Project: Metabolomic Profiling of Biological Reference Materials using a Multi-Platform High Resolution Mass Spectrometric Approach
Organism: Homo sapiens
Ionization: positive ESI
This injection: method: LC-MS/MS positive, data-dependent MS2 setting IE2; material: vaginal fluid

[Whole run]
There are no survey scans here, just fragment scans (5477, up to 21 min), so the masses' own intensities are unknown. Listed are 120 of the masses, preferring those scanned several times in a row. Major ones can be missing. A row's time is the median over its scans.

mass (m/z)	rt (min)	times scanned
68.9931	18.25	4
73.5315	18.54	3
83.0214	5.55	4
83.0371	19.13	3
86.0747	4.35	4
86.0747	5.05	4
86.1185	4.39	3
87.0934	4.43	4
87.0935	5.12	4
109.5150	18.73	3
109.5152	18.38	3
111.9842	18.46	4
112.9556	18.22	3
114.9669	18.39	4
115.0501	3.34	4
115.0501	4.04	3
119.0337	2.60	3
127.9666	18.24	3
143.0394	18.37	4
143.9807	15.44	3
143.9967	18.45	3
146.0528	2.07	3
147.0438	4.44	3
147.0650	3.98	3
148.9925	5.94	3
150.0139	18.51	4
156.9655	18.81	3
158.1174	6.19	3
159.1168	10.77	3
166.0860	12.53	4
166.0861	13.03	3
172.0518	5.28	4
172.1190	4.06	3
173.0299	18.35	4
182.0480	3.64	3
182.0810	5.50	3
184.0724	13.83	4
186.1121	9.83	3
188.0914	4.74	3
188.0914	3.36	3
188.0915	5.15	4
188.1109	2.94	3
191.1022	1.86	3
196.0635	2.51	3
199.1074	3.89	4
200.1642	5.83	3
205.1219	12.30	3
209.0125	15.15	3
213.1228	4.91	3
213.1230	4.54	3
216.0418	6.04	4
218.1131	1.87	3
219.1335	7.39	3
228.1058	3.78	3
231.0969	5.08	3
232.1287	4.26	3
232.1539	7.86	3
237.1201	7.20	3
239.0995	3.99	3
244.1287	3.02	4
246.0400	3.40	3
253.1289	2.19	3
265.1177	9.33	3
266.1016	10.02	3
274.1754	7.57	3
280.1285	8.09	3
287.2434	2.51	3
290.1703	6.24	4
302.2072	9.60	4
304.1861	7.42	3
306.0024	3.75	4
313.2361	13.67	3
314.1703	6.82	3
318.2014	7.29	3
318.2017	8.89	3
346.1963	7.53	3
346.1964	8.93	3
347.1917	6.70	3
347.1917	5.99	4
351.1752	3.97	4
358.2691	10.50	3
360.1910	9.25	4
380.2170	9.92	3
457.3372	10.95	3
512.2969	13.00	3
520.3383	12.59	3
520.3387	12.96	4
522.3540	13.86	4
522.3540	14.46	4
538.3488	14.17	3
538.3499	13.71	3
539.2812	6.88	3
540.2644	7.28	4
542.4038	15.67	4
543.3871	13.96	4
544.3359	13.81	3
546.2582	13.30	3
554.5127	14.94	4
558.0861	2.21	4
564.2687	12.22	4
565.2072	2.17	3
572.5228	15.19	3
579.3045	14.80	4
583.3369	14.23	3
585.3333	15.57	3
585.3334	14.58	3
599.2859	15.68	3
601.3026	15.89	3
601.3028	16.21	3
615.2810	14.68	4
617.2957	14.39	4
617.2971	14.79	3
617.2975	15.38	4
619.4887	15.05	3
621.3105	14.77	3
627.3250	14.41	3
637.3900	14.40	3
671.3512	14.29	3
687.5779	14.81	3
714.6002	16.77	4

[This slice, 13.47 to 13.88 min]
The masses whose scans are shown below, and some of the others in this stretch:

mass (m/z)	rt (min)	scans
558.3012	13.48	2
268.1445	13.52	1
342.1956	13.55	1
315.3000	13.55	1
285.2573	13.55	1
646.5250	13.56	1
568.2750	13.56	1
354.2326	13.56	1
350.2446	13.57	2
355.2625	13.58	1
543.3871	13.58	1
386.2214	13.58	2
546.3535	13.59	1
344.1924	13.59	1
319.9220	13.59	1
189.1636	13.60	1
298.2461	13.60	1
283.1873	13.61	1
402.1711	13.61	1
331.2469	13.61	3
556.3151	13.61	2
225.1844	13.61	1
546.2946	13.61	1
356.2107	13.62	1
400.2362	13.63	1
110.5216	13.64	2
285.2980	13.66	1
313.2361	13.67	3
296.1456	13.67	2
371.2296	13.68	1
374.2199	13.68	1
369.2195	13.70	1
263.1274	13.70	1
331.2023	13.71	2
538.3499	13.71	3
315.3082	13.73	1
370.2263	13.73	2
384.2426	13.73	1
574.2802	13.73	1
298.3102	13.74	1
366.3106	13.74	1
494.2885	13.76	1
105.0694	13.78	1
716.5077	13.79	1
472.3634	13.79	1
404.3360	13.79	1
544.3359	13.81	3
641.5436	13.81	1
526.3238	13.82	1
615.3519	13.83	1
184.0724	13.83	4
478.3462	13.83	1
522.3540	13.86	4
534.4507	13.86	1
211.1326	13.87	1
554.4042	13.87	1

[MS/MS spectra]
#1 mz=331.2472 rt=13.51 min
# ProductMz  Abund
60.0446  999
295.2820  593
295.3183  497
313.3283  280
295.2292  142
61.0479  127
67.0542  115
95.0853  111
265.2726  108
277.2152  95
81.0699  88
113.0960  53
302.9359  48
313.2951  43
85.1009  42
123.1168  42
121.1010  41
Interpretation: Ion formula C18H35O5+; adduct and structure open. Another ion of the same compound would help confirm this. Some main peaks are unassigned, so the spectrum may be mixed.

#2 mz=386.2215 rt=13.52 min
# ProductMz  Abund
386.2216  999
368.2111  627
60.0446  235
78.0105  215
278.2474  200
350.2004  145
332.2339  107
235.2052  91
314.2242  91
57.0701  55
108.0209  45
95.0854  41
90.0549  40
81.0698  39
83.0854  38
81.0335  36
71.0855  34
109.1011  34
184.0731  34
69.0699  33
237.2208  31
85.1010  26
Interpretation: Precursor loses H2O to 368.2111, 2 H2O to 350.2004. Fragments with one fitting formula: 109.1011 C8H13+, 95.0854 C7H11+, 90.0549 C3H8NO2+, 83.0854 C6H11+, 81.0698 C6H9+, 81.0335 C5H5O+, 71.0855 C5H11+, 69.0699 C5H9+, 60.0446 C2H6NO+, 57.0701 C4H9+. Tentative formulas, best first: C19H38ClKNO2+, score 0.10. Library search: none.

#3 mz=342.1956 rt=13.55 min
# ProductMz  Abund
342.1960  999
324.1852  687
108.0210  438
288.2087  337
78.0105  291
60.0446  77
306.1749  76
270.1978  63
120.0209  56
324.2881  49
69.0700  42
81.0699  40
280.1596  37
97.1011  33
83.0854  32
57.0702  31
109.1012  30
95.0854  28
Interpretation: C16H34Cl2NO2+; most likely C16H33Cl2NO2 as [M+H]+. No structure assigned. Confidence 0.91.
Annotated peaks:
- 342.1960 C16H34Cl2NO2+ (precursor)
- 324.1852 C16H32Cl2NO+
- 306.1749 C16H30Cl2N+
- 288.2087 C16H31ClNO+
- 280.1596 C14H28Cl2N+
- 270.1978 C16H29ClN+
- 120.0209 C4H7ClNO+
- 109.1012 C8H13+
- 108.0210 C3H7ClNO+
- 97.1011 C7H13+
- 95.0854 C7H11+
- 83.0854 C6H11+
- 81.0699 C6H9+
- 78.0105 C2H5ClN+
- 69.0700 C5H9+
- 60.0446 C2H6NO+
- 57.0702 C4H9+

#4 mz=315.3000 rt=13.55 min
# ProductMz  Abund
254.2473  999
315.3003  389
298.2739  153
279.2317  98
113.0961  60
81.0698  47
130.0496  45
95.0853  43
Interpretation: C18H39N2O2+; most likely C18H38N2O2 as [M+H]+. No structure assigned. Confidence 0.94.
Chance of each structure for C18H38N2O2 [M+H]+:
- N-[2-(2-hydroxyethylamino)ethyl]tetradecanamide, CCCCCCCCCCCCCC(=O)NCCNCCO 0.24
- not listed 0.76
Annotated peaks:
- 315.3003 C18H39N2O2+ (precursor)
- 298.2739 C18H36NO2+
- 254.2473 C16H32NO+
- 113.0961 C7H13O+
- 95.0853 C7H11+
- 81.0698 C6H9+

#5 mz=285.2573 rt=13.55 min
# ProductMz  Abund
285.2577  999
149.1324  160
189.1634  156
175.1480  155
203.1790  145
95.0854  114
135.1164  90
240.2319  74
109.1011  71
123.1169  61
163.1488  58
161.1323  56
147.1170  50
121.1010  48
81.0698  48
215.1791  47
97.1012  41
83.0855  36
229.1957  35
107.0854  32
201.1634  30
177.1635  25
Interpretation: Ion formula C21H33+; adduct and structure open. Confidence 1.00. Likely class: Steroids and steroid derivatives.
Chance of each structure:
- pregnanediol, CC(O)C1CCC2C3CCC4CC(O)CCC4(C)C3CCC12C as [M+H-2H2O]+ 0.33
- 5alpha-pregnene-3beta-ol, C=CC1CCC2C3CCC4CC(O)CCC4(C)C3CCC12C as [M+H-H2O]+ 0.04
- not listed 0.63
Annotated peaks:
- 285.2577 C21H33+ (precursor)
- 229.1957 C17H25+
- 215.1791 C16H23+
- 203.1790 C15H23+
- 201.1634 C15H21+
- 189.1634 C14H21+
- 177.1635 C13H21+
- 175.1480 C13H19+
- 163.1488 C12H19+
- 161.1323 C12H17+
- 149.1324 C11H17+
- 147.1170 C11H15+
- 135.1164 C10H15+
- 123.1169 C9H15+
- 121.1010 C9H13+
- 109.1011 C8H13+
- 107.0854 C8H11+
- 97.1012 C7H13+
- 95.0854 C7H11+
- 83.0855 C6H11+
- 81.0698 C6H9+

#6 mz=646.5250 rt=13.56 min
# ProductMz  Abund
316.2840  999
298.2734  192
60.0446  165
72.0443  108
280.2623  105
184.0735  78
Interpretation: C36H72NO8+; most likely C36H71NO8 as [M+H]+. No structure assigned. Confidence 0.83. Likely class: Sphingolipids.
Annotated peaks:
- 316.2840 C18H38NO3+
- 298.2734 C18H36NO2+
- 280.2623 C18H34NO+
- 72.0443 C3H6NO+
- 60.0446 C2H6NO+

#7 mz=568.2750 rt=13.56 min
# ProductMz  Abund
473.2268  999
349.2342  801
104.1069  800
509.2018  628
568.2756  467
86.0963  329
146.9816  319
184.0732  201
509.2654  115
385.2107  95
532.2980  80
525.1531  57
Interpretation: Precursor loses C3H9N to 509.2018. Fragments with one fitting formula: 104.1069 C5H14NO+, 86.0963 C5H12N+. No confident formula. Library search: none.

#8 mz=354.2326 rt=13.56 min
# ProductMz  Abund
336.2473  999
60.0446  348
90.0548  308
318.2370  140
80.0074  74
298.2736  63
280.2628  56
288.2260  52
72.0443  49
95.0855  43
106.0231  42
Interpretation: Fragments with one fitting formula: 90.0548 C3H8NO2+, 60.0446 C2H6NO+. No confident formula. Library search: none.

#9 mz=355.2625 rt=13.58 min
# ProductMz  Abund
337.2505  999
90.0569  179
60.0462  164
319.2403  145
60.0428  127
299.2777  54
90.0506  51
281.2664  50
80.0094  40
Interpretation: C24H35O2+; most likely C24H34O2 as [M+H]+. No structure assigned.

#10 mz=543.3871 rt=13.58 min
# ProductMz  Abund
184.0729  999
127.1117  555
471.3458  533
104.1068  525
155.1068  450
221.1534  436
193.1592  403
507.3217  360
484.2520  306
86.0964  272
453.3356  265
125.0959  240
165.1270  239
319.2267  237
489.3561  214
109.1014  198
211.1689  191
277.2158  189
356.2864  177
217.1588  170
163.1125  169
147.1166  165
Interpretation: Precursor loses 3 H2O to 489.3561. Fragments with one fitting formula: 165.1270 C11H17O+, 155.1068 C9H15O2+, 147.1166 C11H15+, 127.1117 C8H15O+, 125.0959 C8H13O+, 109.1014 C8H13+, 104.1068 C5H14NO+, 86.0964 C5H12N+. No confident formula. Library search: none.

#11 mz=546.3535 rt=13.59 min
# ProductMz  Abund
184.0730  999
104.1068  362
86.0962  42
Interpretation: lysophosphatidylcholine; LPC 20:3; C28H52NO7P; [M+H]+. Double-bond position and branching are not determined.
Annotated peaks:
- 184.0730 C5H15NO4P+
- 104.1068 C5H14NO+
- 86.0962 C5H12N+

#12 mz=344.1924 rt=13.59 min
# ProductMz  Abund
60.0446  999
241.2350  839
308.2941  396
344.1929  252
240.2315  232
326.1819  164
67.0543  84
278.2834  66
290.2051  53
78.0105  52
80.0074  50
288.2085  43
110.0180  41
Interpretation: Tentative composition C16H34Cl2NO2+. The selected precursor is its M+2 isotope peak.

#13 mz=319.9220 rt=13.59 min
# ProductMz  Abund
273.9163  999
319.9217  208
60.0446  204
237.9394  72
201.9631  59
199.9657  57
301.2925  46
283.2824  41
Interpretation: Precursor loses CH2O2 to 273.9163. Fragments with one fitting formula: 60.0446 C2H6NO+. No confident formula. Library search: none.

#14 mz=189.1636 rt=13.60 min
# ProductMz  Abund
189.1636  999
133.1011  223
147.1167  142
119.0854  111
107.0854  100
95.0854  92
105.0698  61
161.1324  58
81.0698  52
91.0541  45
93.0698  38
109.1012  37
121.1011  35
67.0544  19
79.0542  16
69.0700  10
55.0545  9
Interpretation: Ion formula C14H21+; adduct and structure open. Confidence 1.00.
Annotated peaks:
- 189.1636 C14H21+ (precursor)
- 161.1324 C12H17+
- 147.1167 C11H15+
- 133.1011 C10H13+
- 121.1011 C9H13+
- 119.0854 C9H11+
- 109.1012 C8H13+
- 107.0854 C8H11+
- 105.0698 C8H9+
- 95.0854 C7H11+
- 93.0698 C7H9+
- 91.0541 C7H7+
- 81.0698 C6H9+
- 79.0542 C6H7+
- 69.0700 C5H9+
- 67.0544 C5H7+
- 55.0545 C4H7+

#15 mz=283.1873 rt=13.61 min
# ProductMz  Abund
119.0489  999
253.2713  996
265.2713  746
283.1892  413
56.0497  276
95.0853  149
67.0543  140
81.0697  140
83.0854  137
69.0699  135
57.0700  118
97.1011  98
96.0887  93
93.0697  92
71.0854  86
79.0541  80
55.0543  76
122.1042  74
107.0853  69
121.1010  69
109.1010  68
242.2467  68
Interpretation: Fragments with one fitting formula: 97.1011 C7H13+, 83.0854 C6H11+, 81.0697 C6H9+, 79.0541 C6H7+, 71.0854 C5H11+, 69.0699 C5H9+, 67.0543 C5H7+, 57.0700 C4H9+, 56.0497 C3H6N+, 55.0543 C4H7+. No confident formula. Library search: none.

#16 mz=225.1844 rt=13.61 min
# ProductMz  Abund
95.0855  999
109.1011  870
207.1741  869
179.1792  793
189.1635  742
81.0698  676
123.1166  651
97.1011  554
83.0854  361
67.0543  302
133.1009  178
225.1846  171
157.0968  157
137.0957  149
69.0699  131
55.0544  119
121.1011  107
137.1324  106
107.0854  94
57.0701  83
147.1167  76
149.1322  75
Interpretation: Ion formula C14H25O2+; adduct and structure open. Confidence 1.00.
Annotated peaks:
- 225.1846 C14H25O2+ (precursor)
- 207.1741 C14H23O+
- 189.1635 C14H21+
- 179.1792 C13H23+
- 149.1322 C11H17+
- 147.1167 C11H15+
- 137.1324 C10H17+
- 137.0957 C9H13O+
- 123.1166 C9H15+
- 121.1011 C9H13+
- 109.1011 C8H13+
- 107.0854 C8H11+
- 97.1011 C7H13+
- 95.0855 C7H11+
- 83.0854 C6H11+
- 81.0698 C6H9+
- 69.0699 C5H9+
- 67.0543 C5H7+
- 57.0701 C4H9+
- 55.0544 C4H7+

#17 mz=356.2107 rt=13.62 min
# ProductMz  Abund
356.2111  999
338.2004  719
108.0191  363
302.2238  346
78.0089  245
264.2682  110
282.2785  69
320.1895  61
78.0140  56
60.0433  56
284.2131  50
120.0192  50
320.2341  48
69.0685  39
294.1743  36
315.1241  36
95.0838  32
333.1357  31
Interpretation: Precursor loses H2O to 338.2004. Fragments with one fitting formula: 108.0191 C4H2N3O+. No confident formula. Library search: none.

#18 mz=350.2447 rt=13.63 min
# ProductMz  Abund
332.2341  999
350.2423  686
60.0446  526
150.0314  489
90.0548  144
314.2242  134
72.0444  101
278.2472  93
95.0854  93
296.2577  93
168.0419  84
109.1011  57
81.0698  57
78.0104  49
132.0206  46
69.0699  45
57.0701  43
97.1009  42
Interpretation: Precursor loses H2O to 332.2341, 2 H2O to 314.2242. Fragments with one fitting formula: 109.1011 C8H13+, 95.0854 C7H11+, 90.0548 C3H8NO2+, 81.0698 C6H9+, 72.0444 C3H6NO+, 60.0446 C2H6NO+. Tentative formulas, best first: C17H37NO4P+, score 0.35. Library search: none.

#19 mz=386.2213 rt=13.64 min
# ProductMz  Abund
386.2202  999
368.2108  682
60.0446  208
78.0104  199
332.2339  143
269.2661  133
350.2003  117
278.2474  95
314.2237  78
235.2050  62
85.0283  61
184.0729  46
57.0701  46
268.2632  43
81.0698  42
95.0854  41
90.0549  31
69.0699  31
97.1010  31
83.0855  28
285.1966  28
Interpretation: Precursor loses H2O to 368.2108, 2 H2O to 350.2003. Fragments with one fitting formula: 95.0854 C7H11+, 85.0283 C4H5O2+, 81.0698 C6H9+, 60.0446 C2H6NO+, 57.0701 C4H9+. No confident formula. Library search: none.

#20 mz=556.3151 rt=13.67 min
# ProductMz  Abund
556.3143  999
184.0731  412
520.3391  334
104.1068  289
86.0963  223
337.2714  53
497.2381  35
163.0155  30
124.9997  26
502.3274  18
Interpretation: Tentative composition C26H52ClNO7P+. Another ion of the same compound would help confirm this. Confidence 0.53.
Annotated peaks:
- 556.3143 C26H52ClNO7P+ (precursor)
- 520.3391 C26H51NO7P+
- 502.3274 C26H49NO6P+
- 104.1068 C5H14NO+
- 86.0963 C5H12N+

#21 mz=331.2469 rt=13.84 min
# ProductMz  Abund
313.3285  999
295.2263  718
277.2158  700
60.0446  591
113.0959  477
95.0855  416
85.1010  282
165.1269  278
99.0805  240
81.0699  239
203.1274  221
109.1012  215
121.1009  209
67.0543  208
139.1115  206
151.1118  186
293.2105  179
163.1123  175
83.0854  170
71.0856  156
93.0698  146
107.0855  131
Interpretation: Ion formula C18H35O5+; adduct and structure open. Another ion of the same compound would help confirm this. Confidence 0.95.
Annotated peaks:
- 295.2263 C18H31O3+
- 277.2158 C18H29O2+
- 203.1274 C10H19O4+
- 165.1269 C11H17O+
- 163.1123 C11H15O+
- 151.1118 C10H15O+
- 139.1115 C9H15O+
- 121.1009 C9H13+
- 113.0959 C7H13O+
- 109.1012 C8H13+
- 107.0855 C8H11+
- 99.0805 C6H11O+
- 95.0855 C7H11+
- 93.0698 C7H9+
- 85.1010 C6H13+
- 83.0854 C6H11+
- 81.0699 C6H9+
- 71.0856 C5H11+
- 67.0543 C5H7+

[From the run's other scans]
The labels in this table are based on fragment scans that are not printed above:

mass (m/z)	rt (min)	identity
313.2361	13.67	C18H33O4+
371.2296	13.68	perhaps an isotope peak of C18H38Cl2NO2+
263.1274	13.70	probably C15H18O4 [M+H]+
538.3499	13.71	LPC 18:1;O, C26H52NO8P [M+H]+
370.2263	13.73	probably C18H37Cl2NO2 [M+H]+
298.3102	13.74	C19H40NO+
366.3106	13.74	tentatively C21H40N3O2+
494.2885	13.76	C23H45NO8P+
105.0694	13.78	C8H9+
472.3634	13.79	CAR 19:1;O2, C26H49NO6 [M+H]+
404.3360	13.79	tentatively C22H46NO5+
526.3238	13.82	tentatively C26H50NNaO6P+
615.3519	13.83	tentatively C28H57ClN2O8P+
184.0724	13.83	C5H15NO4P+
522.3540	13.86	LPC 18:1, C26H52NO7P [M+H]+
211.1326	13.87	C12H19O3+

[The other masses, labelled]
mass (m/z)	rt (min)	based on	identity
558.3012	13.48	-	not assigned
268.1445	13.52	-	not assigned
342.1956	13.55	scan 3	probably C16H33Cl2NO2 [M+H]+
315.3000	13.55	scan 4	probably C18H38N2O2 [M+H]+
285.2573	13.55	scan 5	C21H33+
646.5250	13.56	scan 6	probably C36H71NO8 [M+H]+
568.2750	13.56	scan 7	not assigned
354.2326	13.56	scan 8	not assigned
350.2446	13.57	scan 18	not assigned
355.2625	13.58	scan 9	probably C24H34O2 [M+H]+
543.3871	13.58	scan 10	not assigned
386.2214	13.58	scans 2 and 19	not assigned
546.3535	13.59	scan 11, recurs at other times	LPC 20:3, C28H52NO7P [M+H]+ (perhaps background, or a peak's tail)
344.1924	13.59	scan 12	perhaps an isotope peak of C16H34Cl2NO2+
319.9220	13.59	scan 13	not assigned
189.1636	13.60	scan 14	C14H21+
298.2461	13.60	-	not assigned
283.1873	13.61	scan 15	not assigned
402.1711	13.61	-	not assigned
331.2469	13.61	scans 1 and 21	probably C18H35O5+ (the spectrum may be mixed)
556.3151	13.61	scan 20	tentatively C26H52ClNO7P+
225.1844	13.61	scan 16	C14H25O2+
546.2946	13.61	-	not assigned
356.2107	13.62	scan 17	not assigned
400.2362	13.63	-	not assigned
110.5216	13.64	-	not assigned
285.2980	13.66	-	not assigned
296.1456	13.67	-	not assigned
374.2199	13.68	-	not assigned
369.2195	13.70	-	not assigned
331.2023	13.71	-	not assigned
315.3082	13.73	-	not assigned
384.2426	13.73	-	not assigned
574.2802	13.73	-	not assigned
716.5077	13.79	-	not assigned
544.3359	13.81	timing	probably [M+Na]+ of the molecule that gives 522.3540 (LPC 18:1)
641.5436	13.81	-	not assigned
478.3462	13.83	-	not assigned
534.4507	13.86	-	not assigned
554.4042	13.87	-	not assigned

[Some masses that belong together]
- At 13.86 min, 2 masses probably come from one molecule, LPC 18:1 (C26H52NO7P): 522.3540 [M+H]+ and 544.3359 [M+Na]+.